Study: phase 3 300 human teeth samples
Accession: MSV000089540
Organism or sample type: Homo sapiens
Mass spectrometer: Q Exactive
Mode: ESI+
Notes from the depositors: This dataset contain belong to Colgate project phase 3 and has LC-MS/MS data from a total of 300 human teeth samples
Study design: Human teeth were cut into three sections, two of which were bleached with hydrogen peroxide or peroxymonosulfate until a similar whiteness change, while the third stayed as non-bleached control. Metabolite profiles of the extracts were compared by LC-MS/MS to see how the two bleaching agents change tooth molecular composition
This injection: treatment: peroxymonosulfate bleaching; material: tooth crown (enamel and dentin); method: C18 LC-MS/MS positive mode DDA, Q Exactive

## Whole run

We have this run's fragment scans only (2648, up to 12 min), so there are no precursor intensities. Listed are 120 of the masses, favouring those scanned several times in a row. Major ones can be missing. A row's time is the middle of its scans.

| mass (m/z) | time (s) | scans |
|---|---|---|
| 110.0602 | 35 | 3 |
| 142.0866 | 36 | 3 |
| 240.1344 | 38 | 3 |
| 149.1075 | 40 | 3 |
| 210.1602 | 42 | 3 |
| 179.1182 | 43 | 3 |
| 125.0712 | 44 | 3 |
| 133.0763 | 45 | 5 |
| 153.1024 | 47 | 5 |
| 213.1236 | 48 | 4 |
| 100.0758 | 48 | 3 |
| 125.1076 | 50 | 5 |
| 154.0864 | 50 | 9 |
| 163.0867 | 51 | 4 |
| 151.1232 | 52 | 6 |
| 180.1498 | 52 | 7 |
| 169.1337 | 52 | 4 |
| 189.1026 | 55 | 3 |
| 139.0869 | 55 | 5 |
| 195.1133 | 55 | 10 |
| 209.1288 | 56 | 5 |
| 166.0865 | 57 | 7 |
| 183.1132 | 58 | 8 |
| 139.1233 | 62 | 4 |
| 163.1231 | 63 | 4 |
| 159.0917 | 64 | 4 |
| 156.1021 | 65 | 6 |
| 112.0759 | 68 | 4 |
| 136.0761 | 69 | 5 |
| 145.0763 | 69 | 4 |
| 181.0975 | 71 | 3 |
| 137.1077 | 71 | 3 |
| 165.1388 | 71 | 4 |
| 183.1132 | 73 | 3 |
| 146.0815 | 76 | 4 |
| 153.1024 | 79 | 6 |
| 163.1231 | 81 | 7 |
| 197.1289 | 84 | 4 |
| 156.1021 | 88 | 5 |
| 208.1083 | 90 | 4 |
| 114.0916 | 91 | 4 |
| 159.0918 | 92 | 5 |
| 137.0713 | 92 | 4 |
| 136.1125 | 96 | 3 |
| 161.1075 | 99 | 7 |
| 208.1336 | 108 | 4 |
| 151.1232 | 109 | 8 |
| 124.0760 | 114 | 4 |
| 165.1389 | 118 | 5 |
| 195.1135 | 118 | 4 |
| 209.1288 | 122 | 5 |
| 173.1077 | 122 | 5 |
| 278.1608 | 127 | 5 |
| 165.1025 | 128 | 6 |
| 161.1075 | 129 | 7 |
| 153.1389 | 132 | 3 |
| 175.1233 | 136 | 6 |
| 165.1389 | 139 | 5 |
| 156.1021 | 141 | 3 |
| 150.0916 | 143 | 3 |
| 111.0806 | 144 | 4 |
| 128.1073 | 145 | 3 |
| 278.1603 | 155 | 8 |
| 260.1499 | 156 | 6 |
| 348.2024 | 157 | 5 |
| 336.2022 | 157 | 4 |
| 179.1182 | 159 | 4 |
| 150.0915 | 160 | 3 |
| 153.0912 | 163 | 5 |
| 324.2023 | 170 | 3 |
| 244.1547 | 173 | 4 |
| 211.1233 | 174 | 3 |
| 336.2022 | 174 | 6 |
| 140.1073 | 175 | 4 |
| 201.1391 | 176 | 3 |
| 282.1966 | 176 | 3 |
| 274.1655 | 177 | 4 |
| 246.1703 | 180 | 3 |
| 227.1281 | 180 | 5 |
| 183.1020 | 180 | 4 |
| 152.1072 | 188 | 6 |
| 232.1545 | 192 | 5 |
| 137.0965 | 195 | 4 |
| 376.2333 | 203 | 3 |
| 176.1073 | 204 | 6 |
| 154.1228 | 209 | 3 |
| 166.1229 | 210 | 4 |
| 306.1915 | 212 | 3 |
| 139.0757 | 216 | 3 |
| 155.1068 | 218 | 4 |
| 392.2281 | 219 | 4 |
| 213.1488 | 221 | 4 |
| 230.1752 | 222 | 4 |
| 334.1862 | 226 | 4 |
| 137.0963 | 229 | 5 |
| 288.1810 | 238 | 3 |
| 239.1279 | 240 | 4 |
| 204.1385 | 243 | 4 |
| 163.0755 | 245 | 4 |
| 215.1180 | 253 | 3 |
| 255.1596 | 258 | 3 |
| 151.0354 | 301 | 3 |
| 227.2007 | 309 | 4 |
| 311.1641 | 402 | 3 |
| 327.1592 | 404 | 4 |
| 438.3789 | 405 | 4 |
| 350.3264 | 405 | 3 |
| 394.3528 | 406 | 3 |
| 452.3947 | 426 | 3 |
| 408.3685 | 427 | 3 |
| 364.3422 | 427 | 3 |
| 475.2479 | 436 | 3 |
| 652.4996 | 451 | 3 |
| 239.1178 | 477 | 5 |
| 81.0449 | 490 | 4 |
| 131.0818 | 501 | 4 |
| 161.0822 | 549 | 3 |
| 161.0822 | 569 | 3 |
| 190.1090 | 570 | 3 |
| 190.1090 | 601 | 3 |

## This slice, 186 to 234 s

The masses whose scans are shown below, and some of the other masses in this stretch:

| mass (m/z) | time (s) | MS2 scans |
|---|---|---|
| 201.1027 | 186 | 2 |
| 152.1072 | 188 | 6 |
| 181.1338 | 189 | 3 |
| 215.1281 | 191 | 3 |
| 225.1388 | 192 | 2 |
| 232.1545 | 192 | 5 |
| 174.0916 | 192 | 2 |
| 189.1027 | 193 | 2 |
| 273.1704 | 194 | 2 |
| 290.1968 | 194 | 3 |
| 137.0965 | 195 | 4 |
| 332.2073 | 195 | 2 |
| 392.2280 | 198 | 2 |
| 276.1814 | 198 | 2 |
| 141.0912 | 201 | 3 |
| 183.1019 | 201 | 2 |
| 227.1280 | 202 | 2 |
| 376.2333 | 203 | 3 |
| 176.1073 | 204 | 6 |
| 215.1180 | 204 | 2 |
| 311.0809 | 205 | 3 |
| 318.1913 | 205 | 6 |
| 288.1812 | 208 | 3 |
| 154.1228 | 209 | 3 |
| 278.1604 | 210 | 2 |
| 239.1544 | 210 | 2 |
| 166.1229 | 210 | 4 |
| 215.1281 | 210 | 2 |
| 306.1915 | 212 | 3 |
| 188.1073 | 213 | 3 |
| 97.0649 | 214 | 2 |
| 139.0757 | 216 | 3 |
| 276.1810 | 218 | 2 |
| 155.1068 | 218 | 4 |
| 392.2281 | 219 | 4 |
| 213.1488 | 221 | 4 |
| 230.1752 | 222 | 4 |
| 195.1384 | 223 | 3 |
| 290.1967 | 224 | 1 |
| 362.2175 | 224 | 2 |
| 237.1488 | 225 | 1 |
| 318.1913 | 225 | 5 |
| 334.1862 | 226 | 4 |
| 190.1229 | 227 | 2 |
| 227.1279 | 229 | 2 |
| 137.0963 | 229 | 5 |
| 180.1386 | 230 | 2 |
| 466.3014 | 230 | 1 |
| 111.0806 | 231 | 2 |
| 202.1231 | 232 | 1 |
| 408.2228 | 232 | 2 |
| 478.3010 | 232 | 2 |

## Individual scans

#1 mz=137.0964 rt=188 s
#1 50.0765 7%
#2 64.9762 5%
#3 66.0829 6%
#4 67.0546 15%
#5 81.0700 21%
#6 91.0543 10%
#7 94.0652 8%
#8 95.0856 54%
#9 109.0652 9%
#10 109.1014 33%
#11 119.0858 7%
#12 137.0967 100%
Ion formula C9H13O+; adduct and structure open.

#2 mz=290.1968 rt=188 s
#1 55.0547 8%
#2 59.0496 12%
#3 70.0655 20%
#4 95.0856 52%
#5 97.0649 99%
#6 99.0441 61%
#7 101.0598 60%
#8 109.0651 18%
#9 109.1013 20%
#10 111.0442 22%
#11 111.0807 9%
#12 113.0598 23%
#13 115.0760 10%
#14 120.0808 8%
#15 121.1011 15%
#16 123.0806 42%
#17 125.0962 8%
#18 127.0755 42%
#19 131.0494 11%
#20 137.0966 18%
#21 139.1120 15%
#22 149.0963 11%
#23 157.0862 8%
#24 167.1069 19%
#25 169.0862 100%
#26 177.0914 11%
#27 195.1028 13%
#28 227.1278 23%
Fragments: 101.0598 C5H9O2+, 99.0441 C5H7O2+, 97.0649 C6H9O+. Ion formula C14H28NO5+; adduct and structure open.

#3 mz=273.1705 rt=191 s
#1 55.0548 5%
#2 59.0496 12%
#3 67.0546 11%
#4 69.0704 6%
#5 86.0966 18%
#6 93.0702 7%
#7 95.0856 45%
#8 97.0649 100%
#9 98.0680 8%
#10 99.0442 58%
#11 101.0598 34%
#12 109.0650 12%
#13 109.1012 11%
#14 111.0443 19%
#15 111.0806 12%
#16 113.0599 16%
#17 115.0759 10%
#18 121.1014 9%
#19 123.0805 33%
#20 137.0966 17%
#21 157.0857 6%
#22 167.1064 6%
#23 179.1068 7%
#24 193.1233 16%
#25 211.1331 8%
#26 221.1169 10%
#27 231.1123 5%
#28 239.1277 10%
By mass alone: 111.0443 C6H7O2+, 101.0598 C5H9O2+, 99.0442 C5H7O2+, 97.0649 C6H9O+, 95.0856 C7H11+.

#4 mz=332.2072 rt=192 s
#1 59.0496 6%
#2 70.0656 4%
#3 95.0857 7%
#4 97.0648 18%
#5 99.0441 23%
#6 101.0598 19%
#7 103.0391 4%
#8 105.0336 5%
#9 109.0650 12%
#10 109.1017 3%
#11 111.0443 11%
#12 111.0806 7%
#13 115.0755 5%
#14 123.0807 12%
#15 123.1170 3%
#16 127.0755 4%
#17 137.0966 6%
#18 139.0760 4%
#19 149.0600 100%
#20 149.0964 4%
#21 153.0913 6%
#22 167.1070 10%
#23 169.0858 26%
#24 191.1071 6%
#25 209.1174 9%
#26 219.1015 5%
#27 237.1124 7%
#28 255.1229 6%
C16H30NO6+; most likely C16H26O6 as [M+NH4]+. No structure assigned. This scan alone may not settle the call.

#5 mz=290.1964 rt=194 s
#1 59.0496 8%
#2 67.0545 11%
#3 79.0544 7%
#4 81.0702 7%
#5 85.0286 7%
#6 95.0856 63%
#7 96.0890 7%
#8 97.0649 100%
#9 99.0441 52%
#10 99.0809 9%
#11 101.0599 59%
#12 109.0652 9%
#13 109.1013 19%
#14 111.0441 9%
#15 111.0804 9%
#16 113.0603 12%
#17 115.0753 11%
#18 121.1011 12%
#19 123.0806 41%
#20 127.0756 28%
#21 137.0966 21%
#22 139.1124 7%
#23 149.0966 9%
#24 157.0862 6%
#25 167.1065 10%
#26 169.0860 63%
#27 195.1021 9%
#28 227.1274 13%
C14H28NO5+; most likely C14H24O5 as [M+NH4]+. No structure assigned.

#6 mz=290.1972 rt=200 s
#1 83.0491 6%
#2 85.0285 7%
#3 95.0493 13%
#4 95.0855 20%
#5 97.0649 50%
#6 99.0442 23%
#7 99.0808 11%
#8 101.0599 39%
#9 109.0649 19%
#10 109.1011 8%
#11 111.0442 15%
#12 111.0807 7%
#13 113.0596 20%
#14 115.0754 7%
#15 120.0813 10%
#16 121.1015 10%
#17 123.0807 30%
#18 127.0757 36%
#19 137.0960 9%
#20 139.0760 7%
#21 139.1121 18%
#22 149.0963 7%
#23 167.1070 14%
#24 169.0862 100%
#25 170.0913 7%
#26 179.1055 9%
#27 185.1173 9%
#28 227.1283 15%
C14H28NO5+; most likely C14H24O5 as [M+NH4]+. No structure assigned.

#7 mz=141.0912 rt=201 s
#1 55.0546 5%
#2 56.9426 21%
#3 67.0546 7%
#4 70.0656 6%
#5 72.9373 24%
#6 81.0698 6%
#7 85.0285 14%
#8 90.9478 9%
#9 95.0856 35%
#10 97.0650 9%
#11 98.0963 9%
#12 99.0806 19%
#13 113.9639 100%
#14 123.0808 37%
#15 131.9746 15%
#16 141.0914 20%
Losses from the precursor: C2H2O to 99.0806, CH2O2 to 95.0856, C4H8 to 85.0285. C8H13O2+; most likely C8H12O2 as [M+H]+. No structure assigned. Some main peaks are unassigned, so the spectrum may be mixed.

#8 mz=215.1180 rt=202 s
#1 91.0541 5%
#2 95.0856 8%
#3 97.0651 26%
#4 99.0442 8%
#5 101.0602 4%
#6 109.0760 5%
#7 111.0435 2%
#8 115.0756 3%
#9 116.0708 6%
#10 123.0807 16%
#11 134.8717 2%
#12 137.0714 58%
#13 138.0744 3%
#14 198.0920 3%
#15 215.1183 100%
Losses from the precursor: C6H6 to 137.0714. Peaks explained: 137.0714 C7H9N2O+, 97.0651 C6H9O+, 95.0856 C7H11+. Tentatively Butrepyrazinone, Cc1nc(Cc2ccccc2)c(=O)[nH]c1C or a related isomer (C13H14N2O, [M+H]+).
Ranked candidates for C13H14N2O [M+H]+:
Butrepyrazinone, Cc1nc(Cc2ccccc2)c(=O)[nH]c1C (39%)
5-benzyl-4,6-dimethyl-1H-pyrimidin-2-one, Cc1nc(=O)[nH]c(C)c1Cc1ccccc1 (4%)
not listed (57%)

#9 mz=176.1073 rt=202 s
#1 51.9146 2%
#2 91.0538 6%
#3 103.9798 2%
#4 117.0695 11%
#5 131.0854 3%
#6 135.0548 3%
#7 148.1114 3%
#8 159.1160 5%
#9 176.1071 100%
Losses from the precursor: CO to 148.1114, CH3NO to 131.0854. C11H14NO+; most likely C11H13NO as [M+H]+. No structure assigned. This scan alone may not settle the call.

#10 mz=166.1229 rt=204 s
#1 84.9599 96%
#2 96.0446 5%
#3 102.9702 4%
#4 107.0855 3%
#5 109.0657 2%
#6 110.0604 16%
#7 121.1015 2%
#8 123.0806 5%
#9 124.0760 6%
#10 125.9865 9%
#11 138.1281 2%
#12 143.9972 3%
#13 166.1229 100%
Losses from the precursor: C4H8 to 110.0604. Tentative composition C10H16NO+.

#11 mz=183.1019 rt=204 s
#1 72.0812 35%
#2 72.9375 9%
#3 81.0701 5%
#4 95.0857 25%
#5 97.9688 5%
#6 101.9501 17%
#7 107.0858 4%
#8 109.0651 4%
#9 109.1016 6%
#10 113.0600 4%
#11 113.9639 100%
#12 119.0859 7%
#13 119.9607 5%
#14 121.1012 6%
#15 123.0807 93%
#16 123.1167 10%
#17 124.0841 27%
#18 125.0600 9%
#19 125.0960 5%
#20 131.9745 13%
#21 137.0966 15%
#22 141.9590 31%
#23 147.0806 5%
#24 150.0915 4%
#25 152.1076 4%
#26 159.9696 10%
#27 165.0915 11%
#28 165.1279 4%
Losses from the precursor: H2O to 165.0915, CH2O2 to 137.0966. Fragment formulas: 137.0966 C9H13O+, 95.0857 C7H11+. C10H15O3+; most likely C10H14O3 as [M+H]+. No structure assigned. Some main peaks are unassigned, so the spectrum may be mixed.

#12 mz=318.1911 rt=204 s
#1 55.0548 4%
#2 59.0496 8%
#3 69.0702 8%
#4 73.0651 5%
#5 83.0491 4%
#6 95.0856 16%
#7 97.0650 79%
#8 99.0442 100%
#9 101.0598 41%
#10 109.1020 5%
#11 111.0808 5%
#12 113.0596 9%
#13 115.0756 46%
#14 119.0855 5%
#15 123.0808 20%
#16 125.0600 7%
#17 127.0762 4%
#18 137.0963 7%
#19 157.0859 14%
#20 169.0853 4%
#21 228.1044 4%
C15H28NO6+; most likely C15H24O6 as [M+NH4]+. No structure assigned.
Ranked candidates for C15H24O6 [M+NH4]+:
CC=COC1C(C2COC(C)(C)O2)OC2OC(C)(C)OC21 (11%)
not listed (89%)

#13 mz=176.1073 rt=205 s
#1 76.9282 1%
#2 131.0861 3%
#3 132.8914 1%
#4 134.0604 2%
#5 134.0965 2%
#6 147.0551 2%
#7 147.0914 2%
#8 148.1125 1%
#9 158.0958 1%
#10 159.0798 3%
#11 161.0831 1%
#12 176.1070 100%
Losses from the precursor: NH3 to 159.0798, C2H2O to 134.0965, C3H6 to 134.0604, CH3NO to 131.0861. Fragments: 158.0958 C11H12N+, 134.0965 C9H12N+, 134.0604 C8H8NO+, 131.0861 C10H11+. C11H14NO+; most likely C11H13NO as [M+H]+. No structure assigned.
Ranked candidates for C11H13NO [M+H]+:
2,2-dimethylchromen-7-amine, CC1(C)C=Cc2ccc(N)cc2O1 (15%)
2-(1-aminoethyl)-1H-inden-4-ol, CC(N)C1=Cc2c(O)cccc2C1 (3%)
not listed (82%)

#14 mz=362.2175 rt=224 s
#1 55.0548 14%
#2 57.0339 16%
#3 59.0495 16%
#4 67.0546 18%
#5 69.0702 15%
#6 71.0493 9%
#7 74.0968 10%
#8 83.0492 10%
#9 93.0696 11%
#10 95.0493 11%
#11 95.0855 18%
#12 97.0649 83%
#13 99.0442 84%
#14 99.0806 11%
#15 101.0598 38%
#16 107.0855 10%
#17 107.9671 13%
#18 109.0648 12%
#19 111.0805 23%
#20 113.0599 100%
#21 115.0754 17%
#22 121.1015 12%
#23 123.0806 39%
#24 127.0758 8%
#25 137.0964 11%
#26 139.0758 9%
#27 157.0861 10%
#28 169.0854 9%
C17H32NO7+; most likely C17H28O7 as [M+NH4]+. No structure assigned.

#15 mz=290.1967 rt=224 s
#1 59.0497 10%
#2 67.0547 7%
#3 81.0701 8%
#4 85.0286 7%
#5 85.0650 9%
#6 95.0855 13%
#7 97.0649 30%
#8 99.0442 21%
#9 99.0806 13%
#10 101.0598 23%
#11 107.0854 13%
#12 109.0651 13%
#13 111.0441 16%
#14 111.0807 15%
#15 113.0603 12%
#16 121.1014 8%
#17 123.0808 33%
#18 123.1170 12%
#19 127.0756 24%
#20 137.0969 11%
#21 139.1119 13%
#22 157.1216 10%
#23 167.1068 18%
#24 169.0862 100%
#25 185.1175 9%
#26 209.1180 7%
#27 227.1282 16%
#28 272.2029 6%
C14H28NO5+; most likely C14H24O5 as [M+NH4]+. No structure assigned.

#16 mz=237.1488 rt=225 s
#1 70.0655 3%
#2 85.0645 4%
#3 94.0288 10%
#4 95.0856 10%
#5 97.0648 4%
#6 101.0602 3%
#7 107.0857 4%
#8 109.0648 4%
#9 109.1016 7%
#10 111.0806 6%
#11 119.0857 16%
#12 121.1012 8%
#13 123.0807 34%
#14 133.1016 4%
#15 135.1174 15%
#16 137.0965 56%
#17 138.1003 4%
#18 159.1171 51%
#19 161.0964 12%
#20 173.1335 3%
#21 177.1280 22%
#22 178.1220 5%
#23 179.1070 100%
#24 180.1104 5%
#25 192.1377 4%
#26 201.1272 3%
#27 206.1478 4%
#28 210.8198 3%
Losses from the precursor: C2H4O2 to 177.1280. C14H21O3+; most likely C14H20O3 as [M+H]+. No structure assigned.
Ranked candidates for C14H20O3 [M+H]+:
CC(=O)C=C(C)C12OOC(C=C1C)CC2(C)C (47%)
CC(=O)C=C(C)C12OC1(C)C1OC1CC2(C)C (12%)
4-[5-(4-oxopentan-2-yl)furan-2-yl]pentan-2-one, CC(=O)CC(C)c1ccc(C(C)CC(C)=O)o1 (10%)
not listed (31%)

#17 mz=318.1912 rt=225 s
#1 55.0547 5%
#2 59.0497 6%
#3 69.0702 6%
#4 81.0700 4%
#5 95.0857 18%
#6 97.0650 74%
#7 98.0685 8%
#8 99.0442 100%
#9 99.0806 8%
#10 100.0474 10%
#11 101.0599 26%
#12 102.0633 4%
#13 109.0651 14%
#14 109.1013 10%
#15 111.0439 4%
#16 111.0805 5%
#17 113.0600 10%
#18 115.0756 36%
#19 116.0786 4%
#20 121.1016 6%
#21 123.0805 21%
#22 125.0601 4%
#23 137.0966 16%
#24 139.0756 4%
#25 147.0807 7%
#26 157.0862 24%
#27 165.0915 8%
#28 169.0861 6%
C15H28NO6+; most likely C15H24O6 as [M+NH4]+. No structure assigned.
Ranked candidates for C15H24O6 [M+NH4]+:
CC=COC1C(C2COC(C)(C)O2)OC2OC(C)(C)OC21 (11%)
not listed (89%)

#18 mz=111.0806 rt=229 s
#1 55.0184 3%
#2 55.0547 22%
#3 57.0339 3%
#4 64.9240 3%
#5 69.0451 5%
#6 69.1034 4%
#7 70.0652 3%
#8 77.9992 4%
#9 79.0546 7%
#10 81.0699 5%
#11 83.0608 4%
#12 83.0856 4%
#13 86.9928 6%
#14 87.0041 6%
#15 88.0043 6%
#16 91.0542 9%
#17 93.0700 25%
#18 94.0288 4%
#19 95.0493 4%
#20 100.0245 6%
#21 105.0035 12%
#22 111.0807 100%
Losses from the precursor: H2O to 93.0700, CO to 83.0856, CH2O to 81.0699, CH4O to 79.0546. By mass alone: 93.0700 C7H9+, 81.0699 C6H9+, 79.0546 C6H7+, 69.0451 C3H5N2+, 55.0547 C4H7+.

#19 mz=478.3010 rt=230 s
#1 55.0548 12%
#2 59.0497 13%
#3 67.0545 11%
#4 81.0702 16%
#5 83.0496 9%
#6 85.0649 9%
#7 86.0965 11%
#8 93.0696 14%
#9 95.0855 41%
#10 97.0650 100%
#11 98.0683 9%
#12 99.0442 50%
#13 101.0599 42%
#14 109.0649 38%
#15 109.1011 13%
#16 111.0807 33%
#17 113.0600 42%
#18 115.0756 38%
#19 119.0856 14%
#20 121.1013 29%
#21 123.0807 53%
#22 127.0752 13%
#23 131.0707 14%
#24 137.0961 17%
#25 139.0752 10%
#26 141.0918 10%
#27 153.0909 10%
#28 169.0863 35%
Assigned product ions: 99.0442 C5H7O2+, 97.0650 C6H9O+. C23H44NO9+; most likely C23H40O9 as [M+NH4]+. No structure assigned.

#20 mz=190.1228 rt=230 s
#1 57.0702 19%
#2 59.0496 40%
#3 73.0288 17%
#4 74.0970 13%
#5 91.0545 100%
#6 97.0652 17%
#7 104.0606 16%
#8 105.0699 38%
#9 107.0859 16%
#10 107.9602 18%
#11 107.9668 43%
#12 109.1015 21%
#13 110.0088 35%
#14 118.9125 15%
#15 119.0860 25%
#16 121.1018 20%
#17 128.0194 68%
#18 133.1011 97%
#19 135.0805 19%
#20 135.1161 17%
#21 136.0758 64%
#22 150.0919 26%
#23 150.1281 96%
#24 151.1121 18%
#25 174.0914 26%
Assigned ions: 136.0758 C8H10NO+, 133.1011 C10H13+, 91.0545 C7H7+, 59.0496 C3H7O+. Tentative composition C12H16NO+.

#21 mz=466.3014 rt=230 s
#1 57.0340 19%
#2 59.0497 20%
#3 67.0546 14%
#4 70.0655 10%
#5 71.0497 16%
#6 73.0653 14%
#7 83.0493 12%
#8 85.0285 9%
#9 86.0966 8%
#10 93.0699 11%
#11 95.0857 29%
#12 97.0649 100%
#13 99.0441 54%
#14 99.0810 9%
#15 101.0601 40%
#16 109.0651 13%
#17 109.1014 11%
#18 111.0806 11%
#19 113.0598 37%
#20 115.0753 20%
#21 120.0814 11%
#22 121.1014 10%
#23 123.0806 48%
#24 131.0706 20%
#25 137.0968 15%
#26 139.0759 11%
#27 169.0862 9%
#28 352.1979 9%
C22H44NO9+; most likely C22H40O9 as [M+NH4]+. No structure assigned.

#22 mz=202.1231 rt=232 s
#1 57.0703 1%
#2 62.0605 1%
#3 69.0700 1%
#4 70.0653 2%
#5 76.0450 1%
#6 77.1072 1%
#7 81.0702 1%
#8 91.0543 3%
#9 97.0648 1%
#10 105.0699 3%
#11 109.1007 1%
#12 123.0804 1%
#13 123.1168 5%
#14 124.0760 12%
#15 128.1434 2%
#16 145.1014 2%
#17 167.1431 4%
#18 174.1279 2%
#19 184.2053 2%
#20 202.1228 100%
Ion formula C13H16NO+; adduct and structure open.

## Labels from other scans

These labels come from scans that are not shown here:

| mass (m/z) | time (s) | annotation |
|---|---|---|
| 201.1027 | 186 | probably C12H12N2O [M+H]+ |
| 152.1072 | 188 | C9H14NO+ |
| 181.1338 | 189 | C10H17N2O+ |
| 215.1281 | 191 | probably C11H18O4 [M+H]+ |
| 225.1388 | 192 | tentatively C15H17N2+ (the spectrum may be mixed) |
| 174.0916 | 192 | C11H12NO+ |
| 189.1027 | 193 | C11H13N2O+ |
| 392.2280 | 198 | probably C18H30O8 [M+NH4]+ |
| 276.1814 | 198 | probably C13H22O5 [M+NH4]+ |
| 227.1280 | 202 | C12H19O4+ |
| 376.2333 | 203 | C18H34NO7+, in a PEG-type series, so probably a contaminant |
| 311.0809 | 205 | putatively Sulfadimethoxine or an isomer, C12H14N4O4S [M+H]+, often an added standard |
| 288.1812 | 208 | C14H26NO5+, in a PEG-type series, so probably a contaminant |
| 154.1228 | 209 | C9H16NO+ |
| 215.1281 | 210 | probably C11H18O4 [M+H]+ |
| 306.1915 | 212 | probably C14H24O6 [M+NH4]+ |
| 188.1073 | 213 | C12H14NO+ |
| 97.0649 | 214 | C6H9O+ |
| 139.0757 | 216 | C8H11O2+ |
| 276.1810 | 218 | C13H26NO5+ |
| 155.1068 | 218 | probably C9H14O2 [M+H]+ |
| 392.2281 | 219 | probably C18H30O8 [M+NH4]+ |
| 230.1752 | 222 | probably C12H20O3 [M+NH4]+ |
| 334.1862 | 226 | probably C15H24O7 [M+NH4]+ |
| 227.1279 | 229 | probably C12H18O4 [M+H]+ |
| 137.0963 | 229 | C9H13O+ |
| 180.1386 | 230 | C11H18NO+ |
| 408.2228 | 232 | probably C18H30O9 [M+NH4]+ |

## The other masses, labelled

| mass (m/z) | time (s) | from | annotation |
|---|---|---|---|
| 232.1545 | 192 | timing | probably [M+NH4]+ of the molecule that gives 215.1281 (C11H18O4) |
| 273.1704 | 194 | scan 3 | unknown |
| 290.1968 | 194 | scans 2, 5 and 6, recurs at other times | probably C14H24O5 [M+NH4]+ (perhaps background, or a peak's tail) |
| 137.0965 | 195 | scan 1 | C9H13O+ |
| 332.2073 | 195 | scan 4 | probably C16H26O6 [M+NH4]+, in a PEG-type series, so probably a contaminant |
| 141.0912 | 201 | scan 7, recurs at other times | probably C8H12O2 [M+H]+ (the spectrum may be mixed) (perhaps background, or a peak's tail) |
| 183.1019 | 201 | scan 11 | probably C10H14O3 [M+H]+ (the spectrum may be mixed) |
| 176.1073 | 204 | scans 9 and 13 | probably C11H13NO [M+H]+ |
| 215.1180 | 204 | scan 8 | tentatively Butrepyrazinone or an isomer, C13H14N2O [M+H]+ |
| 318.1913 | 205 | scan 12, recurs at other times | probably C15H24O6 [M+NH4]+ (perhaps background, or a peak's tail) |
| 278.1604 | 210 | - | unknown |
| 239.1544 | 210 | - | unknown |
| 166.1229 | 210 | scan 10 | tentatively C10H16NO+ |
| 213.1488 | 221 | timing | probably [M+H]+ of the molecule that gives 230.1752 (C12H20O3) |
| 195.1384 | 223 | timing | probably [M+H-H2O]+ of the molecule that gives 230.1752 (C12H20O3) |
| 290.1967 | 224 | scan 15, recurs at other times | probably C14H24O5 [M+NH4]+ (perhaps background, or a peak's tail) |
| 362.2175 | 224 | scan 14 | probably C17H28O7 [M+NH4]+ |
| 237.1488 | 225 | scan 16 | probably C14H20O3 [M+H]+ |
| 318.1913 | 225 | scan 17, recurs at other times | probably C15H24O6 [M+NH4]+ (perhaps background, or a peak's tail) |
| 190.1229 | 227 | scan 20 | tentatively C12H16NO+ |
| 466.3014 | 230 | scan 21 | probably C22H40O9 [M+NH4]+ |
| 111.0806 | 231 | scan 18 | unknown |
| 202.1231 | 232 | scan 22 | C13H16NO+ |
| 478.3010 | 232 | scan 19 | probably C23H40O9 [M+NH4]+ |

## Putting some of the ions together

- At 191 s, 2 masses probably come from one molecule, C11H18O4: 215.1281 [M+H]+ and 232.1545 [M+NH4]+.
- At 222 s, 3 masses probably come from one molecule, C12H20O3: 230.1752 [M+NH4]+, 213.1488 [M+H]+ and 195.1384 [M+H-H2O]+.